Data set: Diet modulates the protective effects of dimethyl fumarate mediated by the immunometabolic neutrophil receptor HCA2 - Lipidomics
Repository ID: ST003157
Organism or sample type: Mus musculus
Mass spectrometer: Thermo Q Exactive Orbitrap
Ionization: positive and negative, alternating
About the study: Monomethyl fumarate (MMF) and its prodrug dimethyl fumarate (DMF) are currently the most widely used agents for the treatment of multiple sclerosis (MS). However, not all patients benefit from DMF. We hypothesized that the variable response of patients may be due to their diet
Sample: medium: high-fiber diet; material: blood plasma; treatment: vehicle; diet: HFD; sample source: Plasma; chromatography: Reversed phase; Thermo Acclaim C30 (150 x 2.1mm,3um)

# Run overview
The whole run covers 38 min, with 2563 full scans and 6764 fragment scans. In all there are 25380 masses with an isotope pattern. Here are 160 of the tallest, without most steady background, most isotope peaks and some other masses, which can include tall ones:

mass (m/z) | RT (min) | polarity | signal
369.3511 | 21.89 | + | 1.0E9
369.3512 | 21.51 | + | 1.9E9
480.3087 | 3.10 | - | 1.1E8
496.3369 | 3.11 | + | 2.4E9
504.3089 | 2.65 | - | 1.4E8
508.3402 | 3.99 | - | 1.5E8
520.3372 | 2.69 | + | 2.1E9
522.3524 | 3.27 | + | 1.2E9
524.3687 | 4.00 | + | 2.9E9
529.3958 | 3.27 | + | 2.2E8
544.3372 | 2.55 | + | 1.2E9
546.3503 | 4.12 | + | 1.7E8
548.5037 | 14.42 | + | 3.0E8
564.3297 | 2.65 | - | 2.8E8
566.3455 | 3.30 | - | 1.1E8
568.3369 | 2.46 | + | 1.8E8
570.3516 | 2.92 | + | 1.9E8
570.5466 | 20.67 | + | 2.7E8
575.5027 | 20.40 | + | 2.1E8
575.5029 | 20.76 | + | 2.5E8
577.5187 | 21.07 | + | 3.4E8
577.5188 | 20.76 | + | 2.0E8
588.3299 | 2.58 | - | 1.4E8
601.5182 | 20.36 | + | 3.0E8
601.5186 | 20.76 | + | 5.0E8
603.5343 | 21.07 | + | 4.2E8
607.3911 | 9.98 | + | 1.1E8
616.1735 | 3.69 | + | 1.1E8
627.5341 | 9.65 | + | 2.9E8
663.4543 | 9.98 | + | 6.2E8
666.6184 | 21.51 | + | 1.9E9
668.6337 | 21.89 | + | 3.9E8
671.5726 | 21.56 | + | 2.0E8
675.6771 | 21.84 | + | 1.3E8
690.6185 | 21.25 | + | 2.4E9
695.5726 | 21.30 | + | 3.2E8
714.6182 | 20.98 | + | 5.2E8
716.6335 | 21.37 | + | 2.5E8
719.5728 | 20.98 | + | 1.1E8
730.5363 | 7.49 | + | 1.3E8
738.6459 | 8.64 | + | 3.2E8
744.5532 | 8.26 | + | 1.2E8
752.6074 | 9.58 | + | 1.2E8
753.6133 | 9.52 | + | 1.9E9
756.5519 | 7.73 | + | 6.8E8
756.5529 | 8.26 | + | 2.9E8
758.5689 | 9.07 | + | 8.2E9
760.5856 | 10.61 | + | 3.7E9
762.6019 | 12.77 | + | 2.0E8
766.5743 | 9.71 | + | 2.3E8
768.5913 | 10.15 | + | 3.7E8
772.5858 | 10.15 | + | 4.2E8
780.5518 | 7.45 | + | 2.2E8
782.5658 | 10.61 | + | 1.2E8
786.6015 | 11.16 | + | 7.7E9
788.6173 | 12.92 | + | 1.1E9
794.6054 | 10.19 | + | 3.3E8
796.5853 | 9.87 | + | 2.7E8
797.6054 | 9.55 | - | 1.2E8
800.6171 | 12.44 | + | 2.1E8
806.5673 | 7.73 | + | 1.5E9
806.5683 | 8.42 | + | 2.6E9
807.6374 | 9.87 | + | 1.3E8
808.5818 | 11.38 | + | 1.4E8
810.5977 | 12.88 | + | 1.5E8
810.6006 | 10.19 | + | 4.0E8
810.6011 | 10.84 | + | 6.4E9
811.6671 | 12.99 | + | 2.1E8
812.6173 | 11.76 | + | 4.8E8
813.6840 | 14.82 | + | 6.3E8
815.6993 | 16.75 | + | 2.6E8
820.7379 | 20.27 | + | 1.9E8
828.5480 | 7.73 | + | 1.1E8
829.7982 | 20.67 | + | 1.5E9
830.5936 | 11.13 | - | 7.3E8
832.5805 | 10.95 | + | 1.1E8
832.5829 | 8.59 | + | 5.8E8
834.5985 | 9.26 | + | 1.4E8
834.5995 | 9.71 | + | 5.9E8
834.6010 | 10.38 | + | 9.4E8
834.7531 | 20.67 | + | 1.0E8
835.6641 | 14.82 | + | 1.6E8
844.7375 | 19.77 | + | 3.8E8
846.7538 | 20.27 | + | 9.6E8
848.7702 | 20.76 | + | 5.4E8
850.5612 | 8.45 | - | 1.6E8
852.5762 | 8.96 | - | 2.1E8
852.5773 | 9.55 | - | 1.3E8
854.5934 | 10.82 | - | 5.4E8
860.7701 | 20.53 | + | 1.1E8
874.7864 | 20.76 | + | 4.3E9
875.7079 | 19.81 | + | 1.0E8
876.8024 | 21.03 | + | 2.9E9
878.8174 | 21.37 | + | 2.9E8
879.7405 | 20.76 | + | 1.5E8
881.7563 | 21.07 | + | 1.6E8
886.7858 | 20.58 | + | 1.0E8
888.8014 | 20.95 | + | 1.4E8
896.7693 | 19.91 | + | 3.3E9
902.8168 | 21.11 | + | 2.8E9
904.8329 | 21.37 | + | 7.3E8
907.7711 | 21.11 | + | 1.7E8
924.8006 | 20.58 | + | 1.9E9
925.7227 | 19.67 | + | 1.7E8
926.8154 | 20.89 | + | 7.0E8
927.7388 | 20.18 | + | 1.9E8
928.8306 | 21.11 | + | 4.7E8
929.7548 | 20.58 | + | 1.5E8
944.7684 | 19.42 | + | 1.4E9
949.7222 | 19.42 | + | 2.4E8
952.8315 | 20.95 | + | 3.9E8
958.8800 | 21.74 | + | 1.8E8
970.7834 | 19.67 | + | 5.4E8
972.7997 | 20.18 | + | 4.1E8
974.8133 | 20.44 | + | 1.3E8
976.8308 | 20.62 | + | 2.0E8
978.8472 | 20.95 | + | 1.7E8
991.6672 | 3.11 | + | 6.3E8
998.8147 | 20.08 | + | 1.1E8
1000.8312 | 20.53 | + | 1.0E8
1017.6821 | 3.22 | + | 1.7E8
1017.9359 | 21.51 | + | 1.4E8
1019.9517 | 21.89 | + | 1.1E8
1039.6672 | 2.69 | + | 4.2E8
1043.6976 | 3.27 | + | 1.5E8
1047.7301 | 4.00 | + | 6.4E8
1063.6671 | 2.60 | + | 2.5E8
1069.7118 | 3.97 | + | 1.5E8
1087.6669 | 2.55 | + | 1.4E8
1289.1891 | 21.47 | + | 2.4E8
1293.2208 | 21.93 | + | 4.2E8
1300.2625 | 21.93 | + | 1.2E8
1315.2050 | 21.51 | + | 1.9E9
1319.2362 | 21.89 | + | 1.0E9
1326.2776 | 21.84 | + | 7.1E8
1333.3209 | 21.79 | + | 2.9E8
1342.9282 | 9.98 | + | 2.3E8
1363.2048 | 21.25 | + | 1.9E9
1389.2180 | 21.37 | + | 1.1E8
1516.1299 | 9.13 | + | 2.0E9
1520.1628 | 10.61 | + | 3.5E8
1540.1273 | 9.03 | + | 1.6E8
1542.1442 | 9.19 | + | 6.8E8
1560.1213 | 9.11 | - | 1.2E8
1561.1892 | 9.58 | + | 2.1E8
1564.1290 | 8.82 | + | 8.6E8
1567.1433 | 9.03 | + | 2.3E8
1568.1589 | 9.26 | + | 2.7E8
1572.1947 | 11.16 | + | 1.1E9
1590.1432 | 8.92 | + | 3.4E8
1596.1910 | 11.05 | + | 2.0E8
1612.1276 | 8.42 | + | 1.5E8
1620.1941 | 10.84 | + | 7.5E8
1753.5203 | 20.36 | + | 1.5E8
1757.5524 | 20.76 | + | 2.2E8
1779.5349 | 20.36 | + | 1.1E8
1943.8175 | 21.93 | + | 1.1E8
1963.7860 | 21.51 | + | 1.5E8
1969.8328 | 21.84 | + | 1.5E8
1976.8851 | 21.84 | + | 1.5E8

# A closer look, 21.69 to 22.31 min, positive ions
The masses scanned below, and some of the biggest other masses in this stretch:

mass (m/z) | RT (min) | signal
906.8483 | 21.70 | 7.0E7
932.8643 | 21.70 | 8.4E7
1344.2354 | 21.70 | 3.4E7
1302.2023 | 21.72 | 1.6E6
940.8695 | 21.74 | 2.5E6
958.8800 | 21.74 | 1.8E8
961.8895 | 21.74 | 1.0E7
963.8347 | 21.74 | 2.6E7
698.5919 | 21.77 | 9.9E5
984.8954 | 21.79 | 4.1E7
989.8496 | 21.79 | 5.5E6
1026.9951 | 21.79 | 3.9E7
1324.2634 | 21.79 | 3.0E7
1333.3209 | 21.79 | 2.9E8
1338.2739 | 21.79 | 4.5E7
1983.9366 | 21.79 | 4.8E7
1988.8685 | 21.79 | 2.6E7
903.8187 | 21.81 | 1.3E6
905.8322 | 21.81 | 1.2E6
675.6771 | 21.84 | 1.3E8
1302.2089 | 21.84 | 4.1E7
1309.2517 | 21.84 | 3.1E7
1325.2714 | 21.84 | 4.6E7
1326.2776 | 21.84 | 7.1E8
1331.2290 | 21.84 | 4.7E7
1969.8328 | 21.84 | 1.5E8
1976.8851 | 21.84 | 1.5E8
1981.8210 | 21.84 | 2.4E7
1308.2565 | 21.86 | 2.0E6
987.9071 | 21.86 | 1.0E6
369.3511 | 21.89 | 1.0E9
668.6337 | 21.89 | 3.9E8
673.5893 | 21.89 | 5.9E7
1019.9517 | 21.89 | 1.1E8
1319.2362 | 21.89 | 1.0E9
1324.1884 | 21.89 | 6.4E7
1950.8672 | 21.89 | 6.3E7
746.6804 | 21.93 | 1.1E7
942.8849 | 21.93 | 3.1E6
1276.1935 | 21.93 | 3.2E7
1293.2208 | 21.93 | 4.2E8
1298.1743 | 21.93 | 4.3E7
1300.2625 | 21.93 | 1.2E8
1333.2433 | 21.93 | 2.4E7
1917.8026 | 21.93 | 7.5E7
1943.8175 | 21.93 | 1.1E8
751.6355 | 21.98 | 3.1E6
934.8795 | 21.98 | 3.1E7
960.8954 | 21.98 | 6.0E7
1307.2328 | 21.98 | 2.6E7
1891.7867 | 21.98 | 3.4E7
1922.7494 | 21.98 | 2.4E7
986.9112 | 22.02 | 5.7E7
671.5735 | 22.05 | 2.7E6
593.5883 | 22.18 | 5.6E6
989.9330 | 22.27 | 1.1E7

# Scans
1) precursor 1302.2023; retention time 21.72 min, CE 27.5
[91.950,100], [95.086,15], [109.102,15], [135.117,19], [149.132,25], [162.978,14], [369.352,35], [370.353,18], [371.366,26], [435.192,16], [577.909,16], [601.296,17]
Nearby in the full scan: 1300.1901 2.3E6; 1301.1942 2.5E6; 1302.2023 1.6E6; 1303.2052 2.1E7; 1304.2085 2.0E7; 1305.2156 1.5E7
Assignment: Fragments with one fitting formula: 135.117 C10H15+, 109.102 C8H13+, 95.086 C7H11+. No confident formula. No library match.

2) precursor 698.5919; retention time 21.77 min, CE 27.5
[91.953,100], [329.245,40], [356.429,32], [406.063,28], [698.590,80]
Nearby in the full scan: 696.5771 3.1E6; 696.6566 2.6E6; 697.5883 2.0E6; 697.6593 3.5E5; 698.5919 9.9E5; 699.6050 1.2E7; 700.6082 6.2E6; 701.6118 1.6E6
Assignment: Ion formula probably C47H78NaO2+. The selected precursor is its M+1 isotope peak.

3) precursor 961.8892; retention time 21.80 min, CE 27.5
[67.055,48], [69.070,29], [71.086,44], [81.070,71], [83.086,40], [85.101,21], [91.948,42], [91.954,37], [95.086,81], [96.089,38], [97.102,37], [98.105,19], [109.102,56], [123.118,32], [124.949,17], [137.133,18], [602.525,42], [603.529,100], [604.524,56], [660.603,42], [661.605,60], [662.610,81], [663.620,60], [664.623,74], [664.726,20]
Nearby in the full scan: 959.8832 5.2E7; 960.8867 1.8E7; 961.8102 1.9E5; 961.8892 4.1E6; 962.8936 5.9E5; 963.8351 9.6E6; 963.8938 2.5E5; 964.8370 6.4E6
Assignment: Ion formula probably C60H117N2O6+. Another ion of the same compound would help confirm this.
Peak assignments: 67.055: C5H7+ | 69.070: C5H9+ | 71.086: C5H11+ | 81.070: C6H9+ | 83.086: C6H11+ | 85.101: C6H13+ | 95.086: C7H11+ | 97.102: C7H13+ | 109.102: C8H13+ | 123.118: C9H15+ | 137.133: C10H17+ | 603.529: C34H71N2O6+ | 662.610: C42H80NO4+ | 664.623: C42H82NO4+

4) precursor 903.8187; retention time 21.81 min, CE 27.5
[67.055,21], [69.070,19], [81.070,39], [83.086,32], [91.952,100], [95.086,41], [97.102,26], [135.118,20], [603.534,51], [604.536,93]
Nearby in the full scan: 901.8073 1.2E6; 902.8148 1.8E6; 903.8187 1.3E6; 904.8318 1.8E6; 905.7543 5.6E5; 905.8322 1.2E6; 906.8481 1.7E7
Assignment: The ion is C57H108NO6+. Class: Glycerolipids. The selected precursor is its M+1 isotope peak.

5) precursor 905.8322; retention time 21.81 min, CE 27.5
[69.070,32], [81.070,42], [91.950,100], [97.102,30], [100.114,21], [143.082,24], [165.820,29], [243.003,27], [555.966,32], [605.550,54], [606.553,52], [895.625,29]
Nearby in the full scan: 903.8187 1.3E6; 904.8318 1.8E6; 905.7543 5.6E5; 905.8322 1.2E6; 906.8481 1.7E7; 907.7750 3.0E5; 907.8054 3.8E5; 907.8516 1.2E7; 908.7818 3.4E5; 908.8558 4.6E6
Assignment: The ion is C57H110NO6+. The selected precursor is its M+1 isotope peak.

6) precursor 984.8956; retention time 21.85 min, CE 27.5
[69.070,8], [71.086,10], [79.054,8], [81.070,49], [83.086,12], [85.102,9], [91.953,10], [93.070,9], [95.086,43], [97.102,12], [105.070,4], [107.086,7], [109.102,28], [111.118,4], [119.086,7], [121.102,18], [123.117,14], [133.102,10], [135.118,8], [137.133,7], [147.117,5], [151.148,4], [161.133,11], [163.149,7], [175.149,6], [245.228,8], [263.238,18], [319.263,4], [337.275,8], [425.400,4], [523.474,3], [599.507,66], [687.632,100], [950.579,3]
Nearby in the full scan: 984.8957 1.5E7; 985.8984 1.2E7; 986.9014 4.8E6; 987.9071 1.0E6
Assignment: Level 3: TG 60:4 | C63H114O6 | [M+NH4]+. Sum composition; the individual chains are not resolved.
Peak assignments: 69.070: C5H9+ | 71.086: C5H11+ | 79.054: C6H7+ | 81.070: C6H9+ | 83.086: C6H11+ | 85.102: C6H13+ | 93.070: C7H9+ | 95.086: C7H11+ | 97.102: C7H13+ | 107.086: C8H11+ | 109.102: C8H13+ | 119.086: C9H11+ | 121.102: C9H13+ | 123.117: C9H15+ | 133.102: C10H13+ | 135.118: C10H15+ | 137.133: C10H17+ | 147.117: C11H15+ | 151.148: C11H19+ | 161.133: C12H17+ | 163.149: C12H19+ | 175.149: C13H19+ | 245.228: C18H29+ | 263.238: C18H31O+ | 337.275: C21H37O3+ | 425.400: C27H53O3+ | 599.507: C39H67O4+ | 687.632: C45H83O4+

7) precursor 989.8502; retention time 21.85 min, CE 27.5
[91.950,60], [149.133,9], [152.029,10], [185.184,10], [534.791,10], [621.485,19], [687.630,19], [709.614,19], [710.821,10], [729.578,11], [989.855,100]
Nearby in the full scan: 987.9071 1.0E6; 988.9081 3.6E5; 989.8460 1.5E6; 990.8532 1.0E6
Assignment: Elutes with scan 6, and together they fit one molecule, C63H114O6, as [M+NH4]+ there and [M+Na]+ here. That would make the ion C63H114NaO6+.

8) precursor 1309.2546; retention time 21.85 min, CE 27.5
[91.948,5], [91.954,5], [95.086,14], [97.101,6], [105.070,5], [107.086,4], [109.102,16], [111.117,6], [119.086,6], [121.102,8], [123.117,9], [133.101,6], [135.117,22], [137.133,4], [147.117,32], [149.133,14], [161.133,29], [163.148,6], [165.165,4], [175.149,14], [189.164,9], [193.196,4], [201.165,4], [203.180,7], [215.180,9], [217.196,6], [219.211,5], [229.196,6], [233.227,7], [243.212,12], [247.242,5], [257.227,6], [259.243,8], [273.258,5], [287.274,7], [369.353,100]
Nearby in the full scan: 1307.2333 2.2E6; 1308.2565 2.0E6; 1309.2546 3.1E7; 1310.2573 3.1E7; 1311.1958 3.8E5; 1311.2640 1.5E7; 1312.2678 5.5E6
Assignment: Fragments with one fitting formula: 163.148 C12H19+, 161.133 C12H17+, 149.133 C11H17+, 147.117 C11H15+, 135.117 C10H15+, 133.101 C10H13+, 123.117 C9H15+, 121.102 C9H13+, 119.086 C9H11+, 111.117 C8H15+, 109.102 C8H13+, 105.070 C8H9+, 97.101 C7H13+, 95.086 C7H11+. No confident formula. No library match.

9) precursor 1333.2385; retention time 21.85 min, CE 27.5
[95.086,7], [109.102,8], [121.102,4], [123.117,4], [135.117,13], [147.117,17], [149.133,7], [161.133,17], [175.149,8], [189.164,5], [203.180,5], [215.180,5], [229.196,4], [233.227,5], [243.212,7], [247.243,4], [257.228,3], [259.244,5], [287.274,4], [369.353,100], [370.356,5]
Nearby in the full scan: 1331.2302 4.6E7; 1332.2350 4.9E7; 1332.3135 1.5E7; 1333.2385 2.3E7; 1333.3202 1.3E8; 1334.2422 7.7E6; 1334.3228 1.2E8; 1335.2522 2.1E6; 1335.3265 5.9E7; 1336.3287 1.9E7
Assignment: Fragments with one fitting formula: 161.133 C12H17+, 149.133 C11H17+, 147.117 C11H15+, 135.117 C10H15+, 109.102 C8H13+, 95.086 C7H11+. No confident formula. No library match. The spectrum may be mixed.

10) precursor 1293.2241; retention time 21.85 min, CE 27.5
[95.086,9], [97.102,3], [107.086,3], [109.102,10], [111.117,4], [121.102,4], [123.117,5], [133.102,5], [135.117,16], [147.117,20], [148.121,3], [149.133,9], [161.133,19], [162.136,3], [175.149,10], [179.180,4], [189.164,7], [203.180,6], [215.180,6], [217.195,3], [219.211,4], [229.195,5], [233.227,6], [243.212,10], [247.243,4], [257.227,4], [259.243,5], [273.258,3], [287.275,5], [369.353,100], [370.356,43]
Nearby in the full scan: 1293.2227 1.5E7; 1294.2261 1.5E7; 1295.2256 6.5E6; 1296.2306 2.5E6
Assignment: Fragments with one fitting formula: 161.133 C12H17+, 149.133 C11H17+, 147.117 C11H15+, 135.117 C10H15+, 123.117 C9H15+, 109.102 C8H13+, 95.086 C7H11+. No confident formula. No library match.

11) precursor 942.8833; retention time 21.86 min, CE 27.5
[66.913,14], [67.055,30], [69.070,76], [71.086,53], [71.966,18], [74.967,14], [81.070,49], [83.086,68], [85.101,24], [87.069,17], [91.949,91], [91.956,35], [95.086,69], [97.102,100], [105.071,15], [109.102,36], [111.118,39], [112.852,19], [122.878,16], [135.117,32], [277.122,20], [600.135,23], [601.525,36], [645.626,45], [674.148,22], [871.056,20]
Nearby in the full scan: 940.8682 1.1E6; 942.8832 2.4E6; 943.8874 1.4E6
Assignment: Ion formula probably C61H116NO5+. Another ion of the same compound would help confirm this.
Peak assignments: 67.055: C5H7+ | 69.070: C5H9+ | 71.086: C5H11+ | 81.070: C6H9+ | 83.086: C6H11+ | 85.101: C6H13+ | 95.086: C7H11+ | 97.102: C7H13+ | 105.071: C8H9+ | 109.102: C8H13+ | 111.118: C8H15+ | 135.117: C10H15+ | 601.525: C39H69O4+

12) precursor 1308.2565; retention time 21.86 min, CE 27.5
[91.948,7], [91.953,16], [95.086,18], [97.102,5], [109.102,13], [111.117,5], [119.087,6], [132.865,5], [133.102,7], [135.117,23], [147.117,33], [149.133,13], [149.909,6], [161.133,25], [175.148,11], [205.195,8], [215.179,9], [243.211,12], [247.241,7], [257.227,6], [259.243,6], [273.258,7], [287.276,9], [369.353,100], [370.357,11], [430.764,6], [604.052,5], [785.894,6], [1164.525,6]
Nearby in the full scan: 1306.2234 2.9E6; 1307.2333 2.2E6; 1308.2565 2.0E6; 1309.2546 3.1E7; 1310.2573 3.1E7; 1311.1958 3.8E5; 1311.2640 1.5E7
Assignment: Fragments with one fitting formula: 149.133 C11H17+, 147.117 C11H15+, 135.117 C10H15+, 133.102 C10H13+, 119.087 C9H11+, 109.102 C8H13+, 97.102 C7H13+, 95.086 C7H11+. No confident formula. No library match.

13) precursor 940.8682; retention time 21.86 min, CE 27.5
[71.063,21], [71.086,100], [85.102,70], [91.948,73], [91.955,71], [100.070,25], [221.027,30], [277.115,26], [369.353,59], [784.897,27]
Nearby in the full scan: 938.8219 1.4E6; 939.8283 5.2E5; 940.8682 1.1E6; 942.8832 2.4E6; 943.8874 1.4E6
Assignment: Ion formula probably C61H114NO5+. Another ion of the same compound would help confirm this.

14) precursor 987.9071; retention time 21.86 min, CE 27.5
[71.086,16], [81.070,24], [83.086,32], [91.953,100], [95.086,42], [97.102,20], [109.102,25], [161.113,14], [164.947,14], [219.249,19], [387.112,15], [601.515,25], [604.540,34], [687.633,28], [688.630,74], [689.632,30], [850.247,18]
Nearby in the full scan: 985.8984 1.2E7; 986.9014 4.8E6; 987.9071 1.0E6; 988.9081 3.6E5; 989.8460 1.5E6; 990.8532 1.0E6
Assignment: The ion is C63H120NO6+. Class: Glycerolipids. The selected precursor is its M+1 isotope peak.

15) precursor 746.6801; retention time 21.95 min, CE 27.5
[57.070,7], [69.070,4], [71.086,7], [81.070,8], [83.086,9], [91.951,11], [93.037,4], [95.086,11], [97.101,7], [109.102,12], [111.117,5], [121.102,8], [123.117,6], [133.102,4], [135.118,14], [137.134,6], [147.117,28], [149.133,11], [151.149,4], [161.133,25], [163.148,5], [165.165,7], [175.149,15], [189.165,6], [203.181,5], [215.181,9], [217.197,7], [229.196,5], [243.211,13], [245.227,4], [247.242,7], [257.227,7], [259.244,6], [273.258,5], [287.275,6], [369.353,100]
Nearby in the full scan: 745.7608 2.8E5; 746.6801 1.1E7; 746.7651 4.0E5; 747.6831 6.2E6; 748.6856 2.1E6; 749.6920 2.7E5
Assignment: CE 24:4, C51H84O2, [M+NH4]+; cholesteryl ester by its class-specific fragments.
Peak assignments: 57.070: C4H9+ | 69.070: C5H9+ | 71.086: C5H11+ | 81.070: C6H9+ | 83.086: C6H11+ | 95.086: C7H11+ | 97.101: C7H13+ | 109.102: C8H13+ | 111.117: C8H15+ | 121.102: C9H13+ | 123.117: C9H15+ | 133.102: C10H13+ | 135.118: C10H15+ | 137.134: C10H17+ | 147.117: C11H15+ | 149.133: C11H17+ | 161.133: C12H17+ | 163.148: C12H19+ | 165.165: C12H21+ | 175.149: C13H19+ | 189.165: C14H21+ | 203.181: C15H23+ | 215.181: C16H23+ | 217.197: C16H25+ | 229.196: C17H25+ | 243.211: C18H27+ | 247.242: C18H31+ | 257.227: C19H29+ | 259.244: C19H31+ | 273.258: C20H33+ | 287.275: C21H35+ | 369.353: C27H45+

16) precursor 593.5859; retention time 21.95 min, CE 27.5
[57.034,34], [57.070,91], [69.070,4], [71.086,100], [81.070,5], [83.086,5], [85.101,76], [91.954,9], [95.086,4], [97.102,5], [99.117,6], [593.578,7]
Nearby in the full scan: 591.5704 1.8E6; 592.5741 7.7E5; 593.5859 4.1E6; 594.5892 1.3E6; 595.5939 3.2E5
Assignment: Formula only (level 4): C39H76O3, [M+H]+.
Peak assignments: 57.034: C3H5O+ | 57.070: C4H9+ | 71.086: C5H11+ | 81.070: C6H9+ | 83.086: C6H11+ | 85.101: C6H13+ | 97.102: C7H13+ | 99.117: C7H15+

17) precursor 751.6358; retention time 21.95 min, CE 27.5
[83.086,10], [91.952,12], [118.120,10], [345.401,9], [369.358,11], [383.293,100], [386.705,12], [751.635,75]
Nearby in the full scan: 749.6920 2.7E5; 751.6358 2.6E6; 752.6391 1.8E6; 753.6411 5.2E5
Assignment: Comes out with scan 15, and the two masses fit one molecule, C51H84O2, as [M+NH4]+ there and [M+Na]+ here. Probably CE 24:4, C51H84O2, as [M+Na]+. Another ion of the same compound would help confirm this.
Peak assignments: 83.086: C6H11+ | 751.635: C51H84NaO2+ precursor

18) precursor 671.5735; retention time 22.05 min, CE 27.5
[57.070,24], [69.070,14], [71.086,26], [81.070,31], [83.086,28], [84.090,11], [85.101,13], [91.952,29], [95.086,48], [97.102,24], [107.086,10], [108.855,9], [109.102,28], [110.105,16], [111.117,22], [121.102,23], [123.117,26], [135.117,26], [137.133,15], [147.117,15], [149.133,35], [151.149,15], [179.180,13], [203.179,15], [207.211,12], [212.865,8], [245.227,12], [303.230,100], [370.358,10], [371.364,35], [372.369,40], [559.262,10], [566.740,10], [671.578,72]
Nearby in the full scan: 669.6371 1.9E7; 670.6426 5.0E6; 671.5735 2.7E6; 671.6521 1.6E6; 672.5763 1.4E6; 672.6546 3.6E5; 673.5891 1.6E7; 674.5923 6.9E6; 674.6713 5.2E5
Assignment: [M+Na]+ of CE 18:2, C45H76O2. Another ion of the same compound would help confirm this.
Peak assignments: 57.070: C4H9+ | 69.070: C5H9+ | 71.086: C5H11+ | 81.070: C6H9+ | 83.086: C6H11+ | 85.101: C6H13+ | 95.086: C7H11+ | 97.102: C7H13+ | 107.086: C8H11+ | 109.102: C8H13+ | 111.117: C8H15+ | 121.102: C9H13+ | 123.117: C9H15+ | 135.117: C10H15+ | 137.133: C10H17+ | 147.117: C11H15+ | 149.133: C11H17+ | 151.149: C11H19+ | 179.180: C13H23+ | 207.211: C15H27+ | 245.227: C18H29+ | 303.230: C18H32NaO2+ | 671.578: C45H76NaO2+ precursor

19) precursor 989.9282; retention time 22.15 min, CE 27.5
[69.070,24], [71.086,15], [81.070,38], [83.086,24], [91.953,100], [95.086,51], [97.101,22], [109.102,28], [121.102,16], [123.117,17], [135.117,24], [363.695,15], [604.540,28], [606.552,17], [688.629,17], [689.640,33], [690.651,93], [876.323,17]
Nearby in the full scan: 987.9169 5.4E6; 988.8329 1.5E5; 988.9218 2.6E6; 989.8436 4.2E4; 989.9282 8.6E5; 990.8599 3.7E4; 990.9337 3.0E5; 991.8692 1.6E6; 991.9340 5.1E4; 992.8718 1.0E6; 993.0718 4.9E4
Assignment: The ion is C63H122NO6+. The selected precursor is its M+1 isotope peak.

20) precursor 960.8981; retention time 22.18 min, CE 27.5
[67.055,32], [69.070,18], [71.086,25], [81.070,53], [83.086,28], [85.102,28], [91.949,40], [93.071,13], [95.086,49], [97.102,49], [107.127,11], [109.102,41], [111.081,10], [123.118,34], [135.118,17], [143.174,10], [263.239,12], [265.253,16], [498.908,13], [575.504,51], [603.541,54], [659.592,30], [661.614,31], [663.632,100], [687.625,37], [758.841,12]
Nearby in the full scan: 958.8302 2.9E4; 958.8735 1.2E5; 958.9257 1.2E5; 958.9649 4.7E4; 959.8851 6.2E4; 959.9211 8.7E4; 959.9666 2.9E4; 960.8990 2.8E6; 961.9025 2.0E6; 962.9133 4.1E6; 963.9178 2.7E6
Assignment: The ion is C61H118NO6+.
Peak assignments: 67.055: C5H7+ | 69.070: C5H9+ | 71.086: C5H11+ | 81.070: C6H9+ | 83.086: C6H11+ | 85.102: C6H13+ | 93.071: C7H9+ | 95.086: C7H11+ | 97.102: C7H13+ | 109.102: C8H13+ | 111.081: C7H11O+ | 123.118: C9H15+ | 135.118: C10H15+ | 263.239: C18H31O+ | 265.253: C18H33O+ | 575.504: C37H67O4+ | 603.541: C39H71O4+ | 661.614: C43H81O4+ | 663.632: C43H83O4+

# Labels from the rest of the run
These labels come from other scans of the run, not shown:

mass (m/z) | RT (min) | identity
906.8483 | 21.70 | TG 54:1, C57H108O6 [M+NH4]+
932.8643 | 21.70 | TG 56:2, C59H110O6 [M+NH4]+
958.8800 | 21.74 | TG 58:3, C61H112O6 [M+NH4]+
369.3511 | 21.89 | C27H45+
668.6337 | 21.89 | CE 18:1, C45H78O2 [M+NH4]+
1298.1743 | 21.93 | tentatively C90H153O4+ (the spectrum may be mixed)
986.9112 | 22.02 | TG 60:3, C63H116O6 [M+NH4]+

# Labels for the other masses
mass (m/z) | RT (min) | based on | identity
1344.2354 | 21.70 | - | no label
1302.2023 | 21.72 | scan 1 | no label
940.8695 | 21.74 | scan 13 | tentatively C61H114NO5+
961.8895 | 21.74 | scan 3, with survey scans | probably an isotope peak of 958.8800, and not the ion that its scan alone suggests
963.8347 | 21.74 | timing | probably [M+Na]+ of the molecule that gives 958.8800 (TG 58:3)
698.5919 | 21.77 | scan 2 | perhaps an isotope peak of C47H78NaO2+
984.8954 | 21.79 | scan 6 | TG 60:4, C63H114O6 [M+NH4]+
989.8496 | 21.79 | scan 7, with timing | probably [M+Na]+ of the molecule that gives 984.8954 (TG 60:4)
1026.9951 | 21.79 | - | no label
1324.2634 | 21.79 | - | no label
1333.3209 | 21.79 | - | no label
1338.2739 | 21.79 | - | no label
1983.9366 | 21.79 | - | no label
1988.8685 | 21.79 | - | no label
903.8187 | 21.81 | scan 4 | perhaps an isotope peak of C57H108NO6+
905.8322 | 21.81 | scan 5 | perhaps an isotope peak of C57H110NO6+
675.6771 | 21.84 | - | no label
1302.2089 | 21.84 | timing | probably [2M+H]+ of the molecule that gives 668.6337 (CE 18:1)
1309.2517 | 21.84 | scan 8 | no label
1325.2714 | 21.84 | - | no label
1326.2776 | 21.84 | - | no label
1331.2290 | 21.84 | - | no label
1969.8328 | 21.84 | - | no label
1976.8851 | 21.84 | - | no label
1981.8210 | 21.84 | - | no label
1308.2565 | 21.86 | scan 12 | no label
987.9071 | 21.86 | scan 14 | perhaps an isotope peak of C63H120NO6+
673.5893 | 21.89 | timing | probably [M+Na]+ of the molecule that gives 668.6337 (CE 18:1)
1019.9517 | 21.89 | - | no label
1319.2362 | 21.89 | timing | probably [2M+NH4]+ of the molecule that gives 668.6337 (CE 18:1)
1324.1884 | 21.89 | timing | probably [2M+Na]+ of the molecule that gives 668.6337 (CE 18:1)
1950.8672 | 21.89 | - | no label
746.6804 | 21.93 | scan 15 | CE 24:4, C51H84O2 [M+NH4]+
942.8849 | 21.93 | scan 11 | tentatively C61H116NO5+
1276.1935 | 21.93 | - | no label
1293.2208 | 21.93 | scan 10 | no label
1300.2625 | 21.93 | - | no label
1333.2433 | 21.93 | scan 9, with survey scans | probably an isotope peak of 1331.2290
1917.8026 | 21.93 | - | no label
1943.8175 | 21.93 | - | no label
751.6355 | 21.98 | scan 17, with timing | probably [M+Na]+ of the molecule that gives 746.6804 (CE 24:4)
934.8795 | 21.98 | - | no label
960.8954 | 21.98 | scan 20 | C61H118NO6+
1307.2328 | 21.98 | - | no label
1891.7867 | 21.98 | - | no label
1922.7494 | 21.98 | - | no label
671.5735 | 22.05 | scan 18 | likely CE 18:2, C45H76O2 [M+Na]+
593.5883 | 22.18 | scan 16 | probably C39H76O3 [M+H]+
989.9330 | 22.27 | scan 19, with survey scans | probably an isotope peak of 988.9297

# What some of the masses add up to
- At 21.74 min, 2 masses probably come from one molecule, TG 58:3 (C61H112O6): 958.8800 [M+NH4]+ and 963.8347 [M+Na]+.
- At 21.79 min, 2 masses probably come from one molecule, TG 60:4 (C63H114O6): 984.8954 [M+NH4]+ and 989.8496 [M+Na]+.
- At 21.89 min, 5 masses probably come from one molecule, CE 18:1 (C45H78O2): 668.6337 [M+NH4]+, 673.5893 [M+Na]+, 1302.2089 [2M+H]+, 1324.1884 [2M+Na]+ and 1319.2362 [2M+NH4]+.
- At 21.93 min, 2 masses probably come from one molecule, CE 24:4 (C51H84O2): 746.6804 [M+NH4]+ and 751.6355 [M+Na]+.